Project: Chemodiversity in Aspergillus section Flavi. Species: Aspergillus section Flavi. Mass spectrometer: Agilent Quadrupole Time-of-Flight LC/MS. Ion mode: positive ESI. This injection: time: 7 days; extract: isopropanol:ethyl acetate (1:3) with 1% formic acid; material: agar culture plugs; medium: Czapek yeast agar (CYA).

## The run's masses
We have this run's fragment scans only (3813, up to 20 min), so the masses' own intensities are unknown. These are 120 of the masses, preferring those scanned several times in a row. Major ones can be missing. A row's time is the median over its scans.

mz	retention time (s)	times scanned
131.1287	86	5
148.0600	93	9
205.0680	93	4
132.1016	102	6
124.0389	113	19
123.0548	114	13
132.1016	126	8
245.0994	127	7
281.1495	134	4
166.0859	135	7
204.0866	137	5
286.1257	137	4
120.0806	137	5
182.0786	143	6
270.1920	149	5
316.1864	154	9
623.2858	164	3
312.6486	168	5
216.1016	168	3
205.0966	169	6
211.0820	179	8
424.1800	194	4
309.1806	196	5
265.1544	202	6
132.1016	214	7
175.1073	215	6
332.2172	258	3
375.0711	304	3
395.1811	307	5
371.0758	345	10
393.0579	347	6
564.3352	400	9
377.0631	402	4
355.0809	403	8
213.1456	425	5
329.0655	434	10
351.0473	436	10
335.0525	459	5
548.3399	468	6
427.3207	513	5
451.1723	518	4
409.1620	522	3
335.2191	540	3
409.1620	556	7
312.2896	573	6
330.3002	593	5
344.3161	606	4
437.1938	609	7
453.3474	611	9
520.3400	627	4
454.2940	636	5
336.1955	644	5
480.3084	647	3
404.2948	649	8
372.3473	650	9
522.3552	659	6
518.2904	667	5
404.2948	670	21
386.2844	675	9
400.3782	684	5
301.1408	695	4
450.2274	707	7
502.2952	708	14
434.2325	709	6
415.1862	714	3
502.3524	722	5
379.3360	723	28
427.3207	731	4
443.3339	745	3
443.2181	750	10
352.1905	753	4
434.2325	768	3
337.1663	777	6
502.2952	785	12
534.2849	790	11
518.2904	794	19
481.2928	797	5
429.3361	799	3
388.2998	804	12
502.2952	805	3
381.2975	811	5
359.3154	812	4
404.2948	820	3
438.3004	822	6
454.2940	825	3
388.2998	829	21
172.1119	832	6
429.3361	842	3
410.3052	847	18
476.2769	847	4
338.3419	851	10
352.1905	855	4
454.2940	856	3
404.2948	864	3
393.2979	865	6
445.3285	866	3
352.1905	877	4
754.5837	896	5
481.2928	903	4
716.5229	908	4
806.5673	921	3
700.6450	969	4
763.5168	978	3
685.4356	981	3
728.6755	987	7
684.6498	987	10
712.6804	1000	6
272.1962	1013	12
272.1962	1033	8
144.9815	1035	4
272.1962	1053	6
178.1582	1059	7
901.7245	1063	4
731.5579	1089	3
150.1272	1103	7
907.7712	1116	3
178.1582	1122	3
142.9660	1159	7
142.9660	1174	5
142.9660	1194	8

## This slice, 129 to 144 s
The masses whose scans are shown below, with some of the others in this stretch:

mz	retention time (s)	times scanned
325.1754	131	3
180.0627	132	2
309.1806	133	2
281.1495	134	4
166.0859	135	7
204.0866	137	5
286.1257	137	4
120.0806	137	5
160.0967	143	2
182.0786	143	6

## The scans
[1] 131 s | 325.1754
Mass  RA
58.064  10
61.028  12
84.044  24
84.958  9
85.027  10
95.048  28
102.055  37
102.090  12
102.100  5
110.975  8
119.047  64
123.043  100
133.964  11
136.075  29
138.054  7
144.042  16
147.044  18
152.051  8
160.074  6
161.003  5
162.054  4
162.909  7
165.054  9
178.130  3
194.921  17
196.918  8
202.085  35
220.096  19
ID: Composition C16H25N2O5+; not identified further. (p = 0.91).
Ranked candidates for C16H25N2O5 [M]+: C[N+](C)(C)CC(O)CC(=O)NC(Cc1ccc(O)cc1)C(=O)O (in silico), p=22%; not listed, p=78%

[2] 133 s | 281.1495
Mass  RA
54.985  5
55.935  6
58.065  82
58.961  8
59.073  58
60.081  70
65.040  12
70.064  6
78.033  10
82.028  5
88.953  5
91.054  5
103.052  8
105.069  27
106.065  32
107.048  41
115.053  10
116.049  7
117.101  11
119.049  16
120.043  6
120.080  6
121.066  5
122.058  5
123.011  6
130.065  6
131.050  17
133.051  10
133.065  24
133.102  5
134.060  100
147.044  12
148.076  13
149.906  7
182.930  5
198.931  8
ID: Ion formula probably C14H21N2O4+. (p = 0.78).
Ranked candidates for C14H21N2O4 [M]+: C[N+](C)(C)CC(=O)NC(Cc1ccc(O)cc1)C(=O)O, p=12%; not listed, p=88%

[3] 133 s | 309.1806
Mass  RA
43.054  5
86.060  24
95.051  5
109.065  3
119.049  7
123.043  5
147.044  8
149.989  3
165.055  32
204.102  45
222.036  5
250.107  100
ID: Likely formula C16H25N2O4 ([M]+, ion C16H25N2O4+). (p = 0.94). Likely class: Carboxylic acids and derivatives.
Ranked candidates for C16H25N2O4 [M]+: C[N+](C)(C)CCCC(=O)NC(Cc1ccc(O)cc1)C(=O)O (in silico), p=23%; not listed, p=77%

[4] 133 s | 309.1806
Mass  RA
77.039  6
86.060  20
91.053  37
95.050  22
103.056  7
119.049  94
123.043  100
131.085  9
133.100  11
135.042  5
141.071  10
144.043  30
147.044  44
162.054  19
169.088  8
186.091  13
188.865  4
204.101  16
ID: Likely formula C16H25N2O4 ([M]+, ion C16H25N2O4+). (p = 0.89). Likely class: Carboxylic acids and derivatives. A better scan would help confirm this.
Ranked candidates for C16H25N2O4 [M]+: C[N+](C)(C)CCCC(=O)NC(Cc1ccc(O)cc1)C(=O)O (in silico), p=21%; not listed, p=79%

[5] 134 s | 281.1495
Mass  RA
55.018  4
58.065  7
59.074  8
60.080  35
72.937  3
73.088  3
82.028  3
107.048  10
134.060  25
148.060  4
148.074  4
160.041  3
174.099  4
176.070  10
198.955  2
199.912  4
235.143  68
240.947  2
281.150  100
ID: Losses from the precursor: CH2O2 to 235.143. Ion formula probably C14H21N2O4+. A better scan would help confirm this. (p = 0.76)

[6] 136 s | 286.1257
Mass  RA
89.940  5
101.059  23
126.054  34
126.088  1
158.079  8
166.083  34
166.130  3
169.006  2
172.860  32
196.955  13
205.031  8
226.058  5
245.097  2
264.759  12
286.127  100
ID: Likely formula C11H21NO6 ([M+Na]+, ion C11H21NNaO6+). (p = 0.91) Likely class: Organooxygen compounds. Another ion of the same compound would help confirm this.

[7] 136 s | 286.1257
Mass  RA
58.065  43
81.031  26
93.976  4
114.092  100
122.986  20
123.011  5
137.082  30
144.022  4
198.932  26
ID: Likely formula C11H21NO6 ([M+Na]+, ion C11H21NNaO6+). (p = 0.87) Likely class: Organooxygen compounds. Another ion of the same compound would help confirm this.

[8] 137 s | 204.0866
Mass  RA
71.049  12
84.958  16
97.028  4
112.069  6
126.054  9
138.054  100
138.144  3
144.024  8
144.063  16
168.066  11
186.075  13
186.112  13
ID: Losses from the precursor: H2O to 186.075, 2 H2O to 168.066. Likely formula C8H13NO5 ([M+H]+, ion C8H14NO5+). (p = 0.88) Likely class: Organooxygen compounds.

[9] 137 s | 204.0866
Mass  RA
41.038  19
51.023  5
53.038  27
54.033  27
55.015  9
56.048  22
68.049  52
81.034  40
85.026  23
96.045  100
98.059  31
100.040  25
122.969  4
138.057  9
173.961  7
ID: Composition C8H14NO5+; not identified further. (p = 0.99).
Ranked candidates: N-acetylglucosamine, CC(=O)NC1C(O)OC(CO)C(O)C1O as [M+H-H2O]+, p=7%; CC(=O)NC1C2COC(O2)C(O)C1O as [M+H]+, p=5%; CC(=O)NC1C2OCC(O2)C(O)C1O as [M+H]+, p=5%; CC1=NC2C(O1)OC(CO)C(O)C2O as [M+H]+, p=5%; CC(=O)NC1C(O)OC2C(O)COC12 as [M+H]+ (in silico), p=5%; not listed, p=73%

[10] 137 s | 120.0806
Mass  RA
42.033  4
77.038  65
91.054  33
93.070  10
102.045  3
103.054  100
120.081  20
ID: Composition C8H10N+; not identified further. (p = 1.00)

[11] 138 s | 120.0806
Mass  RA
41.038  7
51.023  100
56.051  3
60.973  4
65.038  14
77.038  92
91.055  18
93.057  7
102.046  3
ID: Composition C8H10N+; not identified further. (p = 1.00) Likely class: Benzene and substituted derivatives.

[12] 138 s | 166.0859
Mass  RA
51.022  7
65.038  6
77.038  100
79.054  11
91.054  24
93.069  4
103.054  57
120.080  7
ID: Composition C9H12NO2+; not identified further. (p = 0.92)

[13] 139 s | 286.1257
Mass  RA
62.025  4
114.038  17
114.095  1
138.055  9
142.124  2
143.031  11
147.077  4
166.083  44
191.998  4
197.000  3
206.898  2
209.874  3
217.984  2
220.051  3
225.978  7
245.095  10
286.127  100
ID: Likely formula C11H21NO6 ([M+Na]+, ion C11H21NNaO6+). (p = 0.92) Likely class: Organooxygen compounds. Another ion of the same compound would help confirm this.

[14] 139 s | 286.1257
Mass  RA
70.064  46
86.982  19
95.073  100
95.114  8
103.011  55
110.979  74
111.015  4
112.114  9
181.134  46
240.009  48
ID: Composition C11H21NNaO6+; not identified further. Another ion of the same compound would help confirm this. Much of the strong signal is not assigned to this ion.

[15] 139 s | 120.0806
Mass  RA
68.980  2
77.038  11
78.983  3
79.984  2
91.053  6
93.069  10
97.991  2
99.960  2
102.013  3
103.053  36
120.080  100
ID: Composition C8H10N+; not identified further. (p = 1.00)

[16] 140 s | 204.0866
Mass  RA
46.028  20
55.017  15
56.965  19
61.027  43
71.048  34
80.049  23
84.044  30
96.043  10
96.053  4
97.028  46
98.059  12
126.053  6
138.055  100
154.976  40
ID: Likely N-acetylglucosamine, CC(=O)NC1C(O)OC(CO)C(O)C1O (C8H15NO6, [M+H-H2O]+). (p = 0.83). Likely class: Organooxygen compounds.
Ranked candidates for C8H15NO6 [M+H-H2O]+: N-acetylglucosamine, CC(=O)NC1C(O)OC(CO)C(O)C1O, p=83%; not listed, p=17%

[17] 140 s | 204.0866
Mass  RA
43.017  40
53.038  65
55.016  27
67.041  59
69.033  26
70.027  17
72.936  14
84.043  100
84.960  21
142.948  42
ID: Likely formula C8H13NO5 ([M+H]+, ion C8H14NO5+). (p = 0.83).
Ranked candidates for C8H13NO5 [M+H]+: CC(=O)NC1=CC(O)C(CO)OC1O, p=8%; CC(=O)NC1C2OCC(O2)C(O)C1O, p=4%; CC1=NC2C(O1)OC(CO)C(O)C2O, p=4%; OCC1OC2OCC=NC2C(O)C1O, p=4%; not listed, p=80%

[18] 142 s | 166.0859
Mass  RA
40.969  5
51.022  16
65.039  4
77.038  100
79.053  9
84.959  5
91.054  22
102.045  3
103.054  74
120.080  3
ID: Composition C9H12NO2+; not identified further. (p = 0.92)

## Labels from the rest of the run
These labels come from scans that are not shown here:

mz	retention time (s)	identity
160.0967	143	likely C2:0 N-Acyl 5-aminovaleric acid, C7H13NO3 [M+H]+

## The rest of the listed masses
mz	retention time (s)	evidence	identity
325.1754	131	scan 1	C16H25N2O5+
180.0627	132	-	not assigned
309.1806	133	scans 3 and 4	probably C16H25N2O4 [M]+
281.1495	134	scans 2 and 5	tentatively C14H21N2O4+
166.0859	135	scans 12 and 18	C9H12NO2+
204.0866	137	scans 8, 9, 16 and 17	likely N-acetylglucosamine, C8H15NO6 [M+H-H2O]+
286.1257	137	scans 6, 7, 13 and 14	probably C11H21NO6 [M+Na]+
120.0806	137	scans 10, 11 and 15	C8H10N+
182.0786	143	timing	probably [M+Na]+ of the molecule that gives 160.0967 (likely C2:0 N-Acyl 5-aminovaleric acid)

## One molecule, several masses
- At 143 s, 2 masses probably come from one molecule, likely C2:0 N-Acyl 5-aminovaleric acid (C7H13NO3): 160.0967 [M+H]+ and 182.0786 [M+Na]+.